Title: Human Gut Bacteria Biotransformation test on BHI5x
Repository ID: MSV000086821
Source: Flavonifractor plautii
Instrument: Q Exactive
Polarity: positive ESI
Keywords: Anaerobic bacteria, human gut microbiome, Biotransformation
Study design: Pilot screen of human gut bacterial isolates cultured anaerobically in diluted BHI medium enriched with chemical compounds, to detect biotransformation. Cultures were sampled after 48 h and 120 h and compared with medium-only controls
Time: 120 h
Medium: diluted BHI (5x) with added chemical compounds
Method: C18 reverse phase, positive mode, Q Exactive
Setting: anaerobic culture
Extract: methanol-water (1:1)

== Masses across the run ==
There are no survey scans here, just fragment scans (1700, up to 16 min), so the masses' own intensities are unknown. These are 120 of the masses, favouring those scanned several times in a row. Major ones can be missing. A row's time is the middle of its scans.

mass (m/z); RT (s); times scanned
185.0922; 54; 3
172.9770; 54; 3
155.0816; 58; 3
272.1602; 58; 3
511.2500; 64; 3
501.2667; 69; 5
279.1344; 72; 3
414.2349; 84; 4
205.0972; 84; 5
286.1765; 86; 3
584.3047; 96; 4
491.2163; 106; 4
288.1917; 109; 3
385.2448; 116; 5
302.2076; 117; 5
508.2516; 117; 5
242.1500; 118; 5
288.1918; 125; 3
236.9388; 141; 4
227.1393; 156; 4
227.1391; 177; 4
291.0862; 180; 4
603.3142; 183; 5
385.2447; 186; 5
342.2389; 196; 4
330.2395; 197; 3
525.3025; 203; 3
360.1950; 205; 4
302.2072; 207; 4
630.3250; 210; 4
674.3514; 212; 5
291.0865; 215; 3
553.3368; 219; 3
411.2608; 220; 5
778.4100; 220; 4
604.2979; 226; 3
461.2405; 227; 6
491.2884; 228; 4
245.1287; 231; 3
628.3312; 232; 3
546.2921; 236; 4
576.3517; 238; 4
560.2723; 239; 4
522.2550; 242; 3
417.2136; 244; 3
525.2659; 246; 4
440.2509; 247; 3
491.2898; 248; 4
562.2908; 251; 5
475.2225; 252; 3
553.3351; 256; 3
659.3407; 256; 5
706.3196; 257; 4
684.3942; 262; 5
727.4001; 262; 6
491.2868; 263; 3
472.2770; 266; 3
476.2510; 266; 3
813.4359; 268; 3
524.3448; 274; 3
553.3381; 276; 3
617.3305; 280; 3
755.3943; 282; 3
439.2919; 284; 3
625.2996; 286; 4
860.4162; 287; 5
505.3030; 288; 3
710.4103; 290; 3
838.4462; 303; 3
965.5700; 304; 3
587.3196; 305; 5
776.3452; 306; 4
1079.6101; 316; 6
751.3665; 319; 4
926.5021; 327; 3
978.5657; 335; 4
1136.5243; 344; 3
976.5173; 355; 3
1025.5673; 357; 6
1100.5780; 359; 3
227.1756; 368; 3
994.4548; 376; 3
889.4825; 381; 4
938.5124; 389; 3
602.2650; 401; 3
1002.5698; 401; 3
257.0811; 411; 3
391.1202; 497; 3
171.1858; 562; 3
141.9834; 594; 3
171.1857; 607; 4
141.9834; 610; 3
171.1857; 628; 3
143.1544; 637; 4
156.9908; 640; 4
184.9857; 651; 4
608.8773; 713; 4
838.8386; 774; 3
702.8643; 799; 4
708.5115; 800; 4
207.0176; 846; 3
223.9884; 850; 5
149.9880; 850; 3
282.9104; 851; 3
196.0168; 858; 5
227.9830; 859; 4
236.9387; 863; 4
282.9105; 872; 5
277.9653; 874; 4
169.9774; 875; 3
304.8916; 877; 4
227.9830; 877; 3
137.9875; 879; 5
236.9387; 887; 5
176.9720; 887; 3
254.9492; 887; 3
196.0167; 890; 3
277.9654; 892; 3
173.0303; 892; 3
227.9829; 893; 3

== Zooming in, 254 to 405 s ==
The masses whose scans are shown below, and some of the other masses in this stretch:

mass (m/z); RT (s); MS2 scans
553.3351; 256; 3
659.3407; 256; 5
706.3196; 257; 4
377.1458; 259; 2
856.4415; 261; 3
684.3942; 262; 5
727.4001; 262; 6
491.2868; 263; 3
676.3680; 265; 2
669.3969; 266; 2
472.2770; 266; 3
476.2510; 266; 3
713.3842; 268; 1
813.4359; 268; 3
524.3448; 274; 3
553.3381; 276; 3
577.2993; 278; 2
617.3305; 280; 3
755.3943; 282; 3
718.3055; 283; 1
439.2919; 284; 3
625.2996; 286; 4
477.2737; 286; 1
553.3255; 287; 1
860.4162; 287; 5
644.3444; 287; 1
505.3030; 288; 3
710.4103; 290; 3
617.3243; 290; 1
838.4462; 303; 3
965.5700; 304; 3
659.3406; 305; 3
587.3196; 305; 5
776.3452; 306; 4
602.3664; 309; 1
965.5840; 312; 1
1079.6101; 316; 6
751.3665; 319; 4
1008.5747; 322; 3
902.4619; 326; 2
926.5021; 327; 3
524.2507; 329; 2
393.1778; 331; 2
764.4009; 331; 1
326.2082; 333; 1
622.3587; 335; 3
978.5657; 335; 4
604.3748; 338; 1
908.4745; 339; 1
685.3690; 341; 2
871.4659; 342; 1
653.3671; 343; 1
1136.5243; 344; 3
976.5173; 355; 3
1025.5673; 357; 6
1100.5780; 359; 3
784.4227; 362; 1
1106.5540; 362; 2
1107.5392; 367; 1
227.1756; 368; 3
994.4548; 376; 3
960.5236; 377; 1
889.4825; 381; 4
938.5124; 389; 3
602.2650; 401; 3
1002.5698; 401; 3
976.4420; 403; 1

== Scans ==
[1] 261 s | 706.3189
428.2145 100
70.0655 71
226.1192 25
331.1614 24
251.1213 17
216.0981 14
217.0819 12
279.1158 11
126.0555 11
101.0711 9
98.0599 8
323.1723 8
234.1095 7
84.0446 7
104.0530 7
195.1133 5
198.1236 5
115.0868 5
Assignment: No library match. No formula scored well. By mass alone: 126.0555 C6H8NO2+, 101.0711 C4H9N2O+, 98.0599 C5H8NO+, 84.0446 C4H6NO+, 70.0655 C4H8N+.

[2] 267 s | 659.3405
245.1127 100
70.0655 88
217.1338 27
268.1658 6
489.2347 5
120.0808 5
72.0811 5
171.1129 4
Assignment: [M+H]+ of C32H46N6O9; a weak lead is CC(NC(=O)C(N)C(C)C)C(=O)N1CCCC1C(=O)NC(Cc1ccccc1)C(=O)N1CCCC1C(=O)NC(CCC(=O)O)C(=O)O or something close to it. Confidence 0.65. Class: Carboxylic acids and derivatives.

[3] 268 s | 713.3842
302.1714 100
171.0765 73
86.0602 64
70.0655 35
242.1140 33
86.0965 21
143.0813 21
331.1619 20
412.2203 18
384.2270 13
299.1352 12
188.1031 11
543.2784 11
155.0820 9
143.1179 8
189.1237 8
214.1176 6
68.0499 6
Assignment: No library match. No formula scored well. By mass alone: 171.0765 C7H11N2O3+, 143.0813 C6H11N2O2+, 86.0965 C5H12N+, 86.0602 C4H8NO+, 70.0655 C4H8N+.

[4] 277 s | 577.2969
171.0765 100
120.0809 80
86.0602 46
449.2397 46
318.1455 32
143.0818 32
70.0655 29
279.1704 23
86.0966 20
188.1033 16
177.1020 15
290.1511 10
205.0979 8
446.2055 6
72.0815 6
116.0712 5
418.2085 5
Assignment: Ion C27H41N6O8+, likely [M+H]+ of C27H40N6O8; structure open. A better scan would help confirm this. Confidence 0.76.

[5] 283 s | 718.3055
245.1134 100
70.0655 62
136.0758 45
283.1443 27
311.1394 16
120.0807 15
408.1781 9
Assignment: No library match. No formula scored well. By mass alone: 136.0758 C8H10NO+, 120.0807 C8H10N+, 70.0655 C4H8N+.

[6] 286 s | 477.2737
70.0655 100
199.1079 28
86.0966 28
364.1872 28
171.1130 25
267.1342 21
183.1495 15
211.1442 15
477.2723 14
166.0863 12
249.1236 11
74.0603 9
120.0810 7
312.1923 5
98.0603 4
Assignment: Best ion formula, uncertain: C21H41N4O6S+. The call may need more than this one scan. Confidence 0.55.

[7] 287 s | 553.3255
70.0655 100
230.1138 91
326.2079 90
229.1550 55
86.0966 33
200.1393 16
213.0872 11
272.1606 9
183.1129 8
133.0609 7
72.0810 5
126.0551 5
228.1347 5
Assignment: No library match. No formula scored well. By mass alone: 86.0966 C5H12N+, 72.0810 C4H10N+, 70.0655 C4H8N+.

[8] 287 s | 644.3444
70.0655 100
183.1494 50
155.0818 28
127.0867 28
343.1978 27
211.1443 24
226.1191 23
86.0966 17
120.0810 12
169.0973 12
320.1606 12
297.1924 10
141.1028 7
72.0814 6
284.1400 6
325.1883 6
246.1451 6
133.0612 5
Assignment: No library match. Ranked ion formulas (unconfirmed): C36H46N5O6+, score 0.10. By mass alone: 155.0818 C7H11N2O2+, 127.0867 C6H11N2O+, 120.0810 C8H10N+, 86.0966 C5H12N+, 70.0655 C4H8N+.

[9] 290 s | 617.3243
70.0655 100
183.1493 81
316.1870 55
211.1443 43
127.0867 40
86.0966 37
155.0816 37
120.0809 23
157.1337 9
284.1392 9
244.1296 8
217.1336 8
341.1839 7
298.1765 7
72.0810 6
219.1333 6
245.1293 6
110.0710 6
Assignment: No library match. Ranked ion formulas (unconfirmed): C24H49N4O14+, score 0.15. By mass alone: 155.0816 C7H11N2O2+, 127.0867 C6H11N2O+, 120.0809 C8H10N+, 86.0966 C5H12N+, 70.0655 C4H8N+.

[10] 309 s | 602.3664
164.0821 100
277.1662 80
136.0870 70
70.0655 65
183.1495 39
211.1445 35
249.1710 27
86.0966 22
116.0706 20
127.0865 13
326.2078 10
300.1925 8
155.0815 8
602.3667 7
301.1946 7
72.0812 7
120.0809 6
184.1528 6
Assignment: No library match. No formula scored well. By mass alone: 136.0870 C7H10N3+, 127.0865 C6H11N2O+, 116.0706 C5H10NO2+, 86.0966 C5H12N+, 70.0655 C4H8N+.

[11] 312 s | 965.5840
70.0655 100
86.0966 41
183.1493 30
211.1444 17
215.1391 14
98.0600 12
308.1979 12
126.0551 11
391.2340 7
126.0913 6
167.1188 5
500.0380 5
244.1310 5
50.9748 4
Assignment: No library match. No formula scored well. By mass alone: 126.0913 C7H12NO+, 126.0551 C6H8NO2+, 98.0600 C5H8NO+, 86.0966 C5H12N+, 70.0655 C4H8N+.

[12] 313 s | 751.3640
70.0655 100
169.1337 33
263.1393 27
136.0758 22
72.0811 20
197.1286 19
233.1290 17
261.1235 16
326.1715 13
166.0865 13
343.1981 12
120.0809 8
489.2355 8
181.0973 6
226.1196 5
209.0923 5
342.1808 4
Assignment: [M+H]+ of C38H50N6O10; a weak lead is CC(C)C(NC(=O)C1CCCN1C(=O)C(N)Cc1ccc(O)cc1)C(=O)NC(CCC(=O)O)C(=O)N1CCCC1C(=O)NC(Cc1ccccc1)C(=O)O or something close to it. Confidence 0.63.

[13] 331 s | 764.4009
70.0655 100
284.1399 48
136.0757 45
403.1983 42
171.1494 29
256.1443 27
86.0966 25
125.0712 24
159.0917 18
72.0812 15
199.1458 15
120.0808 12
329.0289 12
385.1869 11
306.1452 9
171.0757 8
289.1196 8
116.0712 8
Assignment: [M+H]+ of C39H53N7O9; probably CC(C)C(N)C(=O)NC(C(=O)NC(Cc1ccc(O)cc1)C(=O)N1CCCC1C(=O)NC(Cc1c[nH]c2ccccc12)C(=O)NC(C(=O)O)C(C)O)C(C)C or a near isomer. Confidence 0.76.

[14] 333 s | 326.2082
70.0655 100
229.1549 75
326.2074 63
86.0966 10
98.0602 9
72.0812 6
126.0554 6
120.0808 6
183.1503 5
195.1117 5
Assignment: [M+H]+ of C16H27N3O4; a weak lead is Pro-Pro-Ile, CCC(C)C(NC(=O)C1CCCN1C(=O)C1CCCN1)C(=O)O or something close to it. Confidence 0.52. Class: Polypeptides.
Chance of each structure for C16H27N3O4 [M+H]+: Pro-Pro-Ile, CCC(C)C(NC(=O)C1CCCN1C(=O)C1CCCN1)C(=O)O: 0.10 | Pro-Pro-Leu, CC(C)CC(NC(=O)C1CCCN1C(=O)C1CCCN1)C(=O)O: 0.08 | not listed: 0.82

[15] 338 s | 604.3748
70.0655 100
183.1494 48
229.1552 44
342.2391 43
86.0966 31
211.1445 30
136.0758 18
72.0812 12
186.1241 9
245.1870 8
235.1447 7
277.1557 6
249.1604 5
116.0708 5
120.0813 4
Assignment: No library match. Ranked ion formulas (unconfirmed): C36H50N3O5+, score 0.36. By mass alone: 136.0758 C8H10NO+, 86.0966 C5H12N+, 72.0812 C4H10N+, 70.0655 C4H8N+.

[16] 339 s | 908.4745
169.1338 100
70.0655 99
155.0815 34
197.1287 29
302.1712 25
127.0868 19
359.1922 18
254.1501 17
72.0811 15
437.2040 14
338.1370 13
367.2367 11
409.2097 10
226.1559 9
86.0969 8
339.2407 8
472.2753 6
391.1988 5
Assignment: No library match. No formula scored well. By mass alone: 169.1338 C9H17N2O+, 155.0815 C7H11N2O2+, 127.0868 C6H11N2O+, 72.0811 C4H10N+, 70.0655 C4H8N+.

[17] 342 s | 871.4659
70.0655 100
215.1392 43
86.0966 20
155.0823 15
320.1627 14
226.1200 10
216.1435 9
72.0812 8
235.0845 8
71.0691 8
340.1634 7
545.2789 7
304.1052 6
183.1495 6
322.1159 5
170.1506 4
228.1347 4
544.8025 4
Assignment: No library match. No formula scored well. By mass alone: 86.0966 C5H12N+, 72.0812 C4H10N+, 70.0655 C4H8N+.

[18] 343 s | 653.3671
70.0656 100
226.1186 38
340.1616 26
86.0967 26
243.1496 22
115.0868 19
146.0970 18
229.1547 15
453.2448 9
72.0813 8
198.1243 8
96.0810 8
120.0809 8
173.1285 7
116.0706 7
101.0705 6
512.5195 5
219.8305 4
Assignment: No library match. No formula scored well. By mass alone: 146.0970 C10H12N+, 115.0868 C5H11N2O+, 86.0967 C5H12N+, 72.0813 C4H10N+, 70.0656 C4H8N+.

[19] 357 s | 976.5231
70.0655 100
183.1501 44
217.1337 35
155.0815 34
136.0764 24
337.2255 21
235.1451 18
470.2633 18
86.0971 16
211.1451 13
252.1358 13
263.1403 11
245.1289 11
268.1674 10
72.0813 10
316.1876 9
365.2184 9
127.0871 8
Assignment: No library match. No formula scored well. By mass alone: 155.0815 C7H11N2O2+, 127.0871 C6H11N2O+, 72.0813 C4H10N+, 70.0655 C4H8N+.

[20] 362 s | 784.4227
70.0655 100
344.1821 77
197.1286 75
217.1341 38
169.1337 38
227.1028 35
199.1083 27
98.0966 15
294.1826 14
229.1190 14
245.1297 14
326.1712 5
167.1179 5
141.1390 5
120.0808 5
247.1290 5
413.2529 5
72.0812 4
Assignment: Best ion formula, uncertain: C39H58N7O10+. Confidence 0.81.

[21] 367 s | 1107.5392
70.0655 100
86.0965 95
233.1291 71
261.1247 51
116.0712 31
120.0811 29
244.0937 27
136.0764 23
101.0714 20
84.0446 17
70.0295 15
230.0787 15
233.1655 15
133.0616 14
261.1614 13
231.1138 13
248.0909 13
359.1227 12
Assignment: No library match. No formula scored well. By mass alone: 120.0811 C8H10N+, 116.0712 C5H10NO2+, 101.0714 C4H9N2O+, 86.0965 C5H12N+, 70.0655 C4H8N+.

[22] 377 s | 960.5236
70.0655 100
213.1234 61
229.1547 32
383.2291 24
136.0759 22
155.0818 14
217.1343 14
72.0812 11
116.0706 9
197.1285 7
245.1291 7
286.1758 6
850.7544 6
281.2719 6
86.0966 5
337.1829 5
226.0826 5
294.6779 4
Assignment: Best ion formula, uncertain: C49H70N9O11+. A better scan would help confirm this. Confidence 0.72.

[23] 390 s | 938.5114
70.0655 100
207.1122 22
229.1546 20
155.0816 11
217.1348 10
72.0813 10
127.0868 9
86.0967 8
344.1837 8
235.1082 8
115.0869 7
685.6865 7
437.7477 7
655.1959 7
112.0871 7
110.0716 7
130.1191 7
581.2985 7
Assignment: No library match. No formula scored well. By mass alone: 155.0816 C7H11N2O2+, 127.0868 C6H11N2O+, 86.0967 C5H12N+, 72.0813 C4H10N+, 70.0655 C4H8N+.

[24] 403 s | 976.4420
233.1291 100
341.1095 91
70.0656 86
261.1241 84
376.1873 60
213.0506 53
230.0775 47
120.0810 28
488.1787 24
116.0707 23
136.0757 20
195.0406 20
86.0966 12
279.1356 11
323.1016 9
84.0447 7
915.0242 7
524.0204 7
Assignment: Best ion formula, uncertain: C47H62N9O14+. Confidence 0.72.

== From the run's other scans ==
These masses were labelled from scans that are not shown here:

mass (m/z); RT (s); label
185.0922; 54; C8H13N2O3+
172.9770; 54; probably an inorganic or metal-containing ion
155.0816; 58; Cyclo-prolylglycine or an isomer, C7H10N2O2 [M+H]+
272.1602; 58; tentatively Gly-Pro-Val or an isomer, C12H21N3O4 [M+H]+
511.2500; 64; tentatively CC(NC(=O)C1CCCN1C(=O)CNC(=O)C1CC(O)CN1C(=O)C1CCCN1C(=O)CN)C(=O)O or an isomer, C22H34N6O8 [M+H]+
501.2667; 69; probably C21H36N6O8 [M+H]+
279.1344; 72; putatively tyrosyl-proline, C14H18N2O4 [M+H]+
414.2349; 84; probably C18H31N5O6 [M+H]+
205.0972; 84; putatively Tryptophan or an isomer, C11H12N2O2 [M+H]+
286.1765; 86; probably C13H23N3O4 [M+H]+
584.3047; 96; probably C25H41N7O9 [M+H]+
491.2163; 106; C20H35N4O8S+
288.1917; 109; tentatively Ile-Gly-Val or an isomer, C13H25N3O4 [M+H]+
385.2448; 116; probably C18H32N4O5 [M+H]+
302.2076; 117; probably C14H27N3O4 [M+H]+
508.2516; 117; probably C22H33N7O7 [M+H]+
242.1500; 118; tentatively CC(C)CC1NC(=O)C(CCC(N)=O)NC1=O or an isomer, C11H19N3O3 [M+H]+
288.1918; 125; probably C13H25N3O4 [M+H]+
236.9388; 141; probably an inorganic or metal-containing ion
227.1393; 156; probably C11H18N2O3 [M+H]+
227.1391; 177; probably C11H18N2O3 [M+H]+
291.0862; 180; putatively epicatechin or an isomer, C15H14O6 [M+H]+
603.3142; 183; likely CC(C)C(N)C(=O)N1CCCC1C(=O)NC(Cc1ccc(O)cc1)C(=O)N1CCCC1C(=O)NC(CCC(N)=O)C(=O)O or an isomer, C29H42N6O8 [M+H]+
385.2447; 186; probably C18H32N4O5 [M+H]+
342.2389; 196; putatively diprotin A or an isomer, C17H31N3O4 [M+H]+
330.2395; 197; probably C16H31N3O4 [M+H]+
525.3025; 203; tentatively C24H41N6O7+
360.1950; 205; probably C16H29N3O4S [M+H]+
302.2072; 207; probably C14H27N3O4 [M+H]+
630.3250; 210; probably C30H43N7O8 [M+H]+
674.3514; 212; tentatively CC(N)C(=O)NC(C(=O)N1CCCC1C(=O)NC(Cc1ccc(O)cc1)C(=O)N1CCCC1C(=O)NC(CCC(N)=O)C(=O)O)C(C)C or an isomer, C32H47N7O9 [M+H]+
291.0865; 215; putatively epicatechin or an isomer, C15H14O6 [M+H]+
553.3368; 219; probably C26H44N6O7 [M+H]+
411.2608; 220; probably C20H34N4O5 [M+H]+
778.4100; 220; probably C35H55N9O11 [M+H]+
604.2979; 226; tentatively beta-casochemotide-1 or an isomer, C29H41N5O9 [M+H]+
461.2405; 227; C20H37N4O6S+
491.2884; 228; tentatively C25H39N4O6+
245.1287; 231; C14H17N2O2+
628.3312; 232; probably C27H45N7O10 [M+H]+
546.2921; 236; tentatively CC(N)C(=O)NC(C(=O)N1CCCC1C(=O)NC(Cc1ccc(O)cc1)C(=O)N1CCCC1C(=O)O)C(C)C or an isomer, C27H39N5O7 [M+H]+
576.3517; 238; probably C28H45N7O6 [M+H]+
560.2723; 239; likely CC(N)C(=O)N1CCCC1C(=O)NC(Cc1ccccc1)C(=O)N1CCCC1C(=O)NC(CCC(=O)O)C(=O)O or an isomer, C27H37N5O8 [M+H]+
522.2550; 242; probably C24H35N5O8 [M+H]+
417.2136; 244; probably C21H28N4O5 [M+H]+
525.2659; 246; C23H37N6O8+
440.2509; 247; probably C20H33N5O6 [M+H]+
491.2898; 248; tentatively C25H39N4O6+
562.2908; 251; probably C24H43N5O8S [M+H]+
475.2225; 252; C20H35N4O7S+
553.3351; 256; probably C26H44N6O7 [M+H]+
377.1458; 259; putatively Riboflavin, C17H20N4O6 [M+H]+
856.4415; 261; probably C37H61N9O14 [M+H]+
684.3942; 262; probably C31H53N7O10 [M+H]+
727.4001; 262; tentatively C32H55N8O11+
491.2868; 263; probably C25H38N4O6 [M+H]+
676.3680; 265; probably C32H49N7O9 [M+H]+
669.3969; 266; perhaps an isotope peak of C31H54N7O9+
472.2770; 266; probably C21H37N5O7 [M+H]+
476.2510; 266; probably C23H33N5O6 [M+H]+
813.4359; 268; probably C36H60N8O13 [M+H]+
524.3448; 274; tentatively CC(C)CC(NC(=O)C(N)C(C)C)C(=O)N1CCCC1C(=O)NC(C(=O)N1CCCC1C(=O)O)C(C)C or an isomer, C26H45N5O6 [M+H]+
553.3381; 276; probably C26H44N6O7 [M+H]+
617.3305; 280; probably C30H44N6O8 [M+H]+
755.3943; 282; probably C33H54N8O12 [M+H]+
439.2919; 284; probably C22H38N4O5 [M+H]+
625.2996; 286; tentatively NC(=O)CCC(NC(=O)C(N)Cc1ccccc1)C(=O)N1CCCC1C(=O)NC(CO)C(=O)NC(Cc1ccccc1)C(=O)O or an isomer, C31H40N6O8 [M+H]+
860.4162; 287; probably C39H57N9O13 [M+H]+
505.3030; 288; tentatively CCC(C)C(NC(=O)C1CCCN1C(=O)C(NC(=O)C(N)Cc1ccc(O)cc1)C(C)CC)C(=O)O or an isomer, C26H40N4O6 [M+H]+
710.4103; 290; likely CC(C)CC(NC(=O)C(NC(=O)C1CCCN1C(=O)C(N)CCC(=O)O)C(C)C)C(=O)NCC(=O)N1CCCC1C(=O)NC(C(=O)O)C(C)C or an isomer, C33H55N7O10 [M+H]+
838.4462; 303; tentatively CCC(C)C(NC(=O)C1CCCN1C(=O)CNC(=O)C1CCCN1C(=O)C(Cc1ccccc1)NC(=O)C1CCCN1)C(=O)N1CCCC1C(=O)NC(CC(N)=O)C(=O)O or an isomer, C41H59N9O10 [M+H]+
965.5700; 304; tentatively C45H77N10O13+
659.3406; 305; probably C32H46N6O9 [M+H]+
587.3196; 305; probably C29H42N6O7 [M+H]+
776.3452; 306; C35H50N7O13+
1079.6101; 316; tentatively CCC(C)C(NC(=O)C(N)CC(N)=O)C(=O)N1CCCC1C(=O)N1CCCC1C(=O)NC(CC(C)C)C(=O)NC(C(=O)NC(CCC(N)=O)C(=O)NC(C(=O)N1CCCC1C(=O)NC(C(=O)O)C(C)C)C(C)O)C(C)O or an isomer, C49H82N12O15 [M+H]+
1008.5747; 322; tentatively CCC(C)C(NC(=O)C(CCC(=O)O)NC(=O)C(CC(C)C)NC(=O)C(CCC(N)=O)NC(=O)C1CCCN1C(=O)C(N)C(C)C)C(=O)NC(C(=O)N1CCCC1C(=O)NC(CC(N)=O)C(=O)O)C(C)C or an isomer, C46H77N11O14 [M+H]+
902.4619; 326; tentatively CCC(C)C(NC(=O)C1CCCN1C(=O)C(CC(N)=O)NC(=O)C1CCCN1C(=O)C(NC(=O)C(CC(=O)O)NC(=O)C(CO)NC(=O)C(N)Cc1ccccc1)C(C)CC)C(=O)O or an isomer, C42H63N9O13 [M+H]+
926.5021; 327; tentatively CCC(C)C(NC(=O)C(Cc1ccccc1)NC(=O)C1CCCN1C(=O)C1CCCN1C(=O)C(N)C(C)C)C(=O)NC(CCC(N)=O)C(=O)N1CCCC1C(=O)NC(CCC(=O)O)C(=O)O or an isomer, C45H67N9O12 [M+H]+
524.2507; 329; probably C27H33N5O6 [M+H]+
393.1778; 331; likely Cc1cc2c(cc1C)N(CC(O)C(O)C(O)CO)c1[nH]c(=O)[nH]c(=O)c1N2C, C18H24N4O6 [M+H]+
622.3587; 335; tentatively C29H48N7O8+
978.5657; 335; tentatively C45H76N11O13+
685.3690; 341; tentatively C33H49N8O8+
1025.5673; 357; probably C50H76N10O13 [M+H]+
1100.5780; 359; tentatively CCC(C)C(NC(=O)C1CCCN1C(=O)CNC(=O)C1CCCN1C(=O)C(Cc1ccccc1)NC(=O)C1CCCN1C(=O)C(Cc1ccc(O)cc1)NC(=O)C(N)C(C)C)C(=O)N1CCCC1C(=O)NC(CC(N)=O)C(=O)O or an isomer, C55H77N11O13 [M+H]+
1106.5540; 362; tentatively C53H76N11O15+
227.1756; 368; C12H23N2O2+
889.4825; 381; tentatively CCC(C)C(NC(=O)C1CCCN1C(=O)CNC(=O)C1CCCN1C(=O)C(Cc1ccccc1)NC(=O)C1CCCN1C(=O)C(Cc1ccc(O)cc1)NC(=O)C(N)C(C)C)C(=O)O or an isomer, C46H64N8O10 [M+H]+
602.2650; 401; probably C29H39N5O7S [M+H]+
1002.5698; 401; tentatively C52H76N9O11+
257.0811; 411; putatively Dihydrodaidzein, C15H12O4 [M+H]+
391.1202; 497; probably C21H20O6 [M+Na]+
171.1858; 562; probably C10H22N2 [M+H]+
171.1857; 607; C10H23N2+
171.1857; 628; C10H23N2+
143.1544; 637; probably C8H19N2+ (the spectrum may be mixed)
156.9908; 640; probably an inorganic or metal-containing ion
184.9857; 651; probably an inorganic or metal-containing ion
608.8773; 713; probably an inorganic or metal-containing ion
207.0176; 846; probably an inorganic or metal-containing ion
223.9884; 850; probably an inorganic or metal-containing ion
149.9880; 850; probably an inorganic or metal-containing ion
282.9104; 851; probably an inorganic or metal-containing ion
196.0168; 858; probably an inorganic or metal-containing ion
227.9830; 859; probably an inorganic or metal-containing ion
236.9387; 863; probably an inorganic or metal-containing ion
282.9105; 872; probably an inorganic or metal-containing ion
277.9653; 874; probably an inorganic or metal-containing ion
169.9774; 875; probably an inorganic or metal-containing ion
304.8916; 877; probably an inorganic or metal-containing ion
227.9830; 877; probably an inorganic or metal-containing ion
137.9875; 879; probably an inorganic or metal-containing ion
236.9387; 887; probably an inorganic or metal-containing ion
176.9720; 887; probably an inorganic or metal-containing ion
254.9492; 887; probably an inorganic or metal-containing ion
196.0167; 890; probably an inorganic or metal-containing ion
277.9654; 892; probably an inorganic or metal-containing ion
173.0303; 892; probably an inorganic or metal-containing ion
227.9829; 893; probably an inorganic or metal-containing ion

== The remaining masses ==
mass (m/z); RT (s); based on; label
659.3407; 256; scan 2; tentatively CC(NC(=O)C(N)C(C)C)C(=O)N1CCCC1C(=O)NC(Cc1ccccc1)C(=O)N1CCCC1C(=O)NC(CCC(=O)O)C(=O)O or an isomer, C32H46N6O9 [M+H]+
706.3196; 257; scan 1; unknown
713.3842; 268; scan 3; unknown
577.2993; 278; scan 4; probably C27H40N6O8 [M+H]+
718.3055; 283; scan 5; unknown
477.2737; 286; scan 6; tentatively C21H41N4O6S+
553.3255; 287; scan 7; unknown
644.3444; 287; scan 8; unknown
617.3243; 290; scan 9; unknown
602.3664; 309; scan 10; unknown
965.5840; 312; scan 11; unknown
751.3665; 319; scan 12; tentatively CC(C)C(NC(=O)C1CCCN1C(=O)C(N)Cc1ccc(O)cc1)C(=O)NC(CCC(=O)O)C(=O)N1CCCC1C(=O)NC(Cc1ccccc1)C(=O)O or an isomer, C38H50N6O10 [M+H]+
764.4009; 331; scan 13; likely CC(C)C(N)C(=O)NC(C(=O)NC(Cc1ccc(O)cc1)C(=O)N1CCCC1C(=O)NC(Cc1c[nH]c2ccccc12)C(=O)NC(C(=O)O)C(C)O)C(C)C or an isomer, C39H53N7O9 [M+H]+
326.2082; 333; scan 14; tentatively Pro-Pro-Ile or an isomer, C16H27N3O4 [M+H]+
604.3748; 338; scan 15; unknown
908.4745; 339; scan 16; unknown
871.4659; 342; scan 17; unknown
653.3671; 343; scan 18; unknown
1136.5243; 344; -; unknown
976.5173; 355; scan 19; unknown
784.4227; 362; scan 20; tentatively C39H58N7O10+
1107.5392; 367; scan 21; unknown
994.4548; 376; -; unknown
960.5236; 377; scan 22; tentatively C49H70N9O11+
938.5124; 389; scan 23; unknown
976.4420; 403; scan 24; tentatively C47H62N9O14+
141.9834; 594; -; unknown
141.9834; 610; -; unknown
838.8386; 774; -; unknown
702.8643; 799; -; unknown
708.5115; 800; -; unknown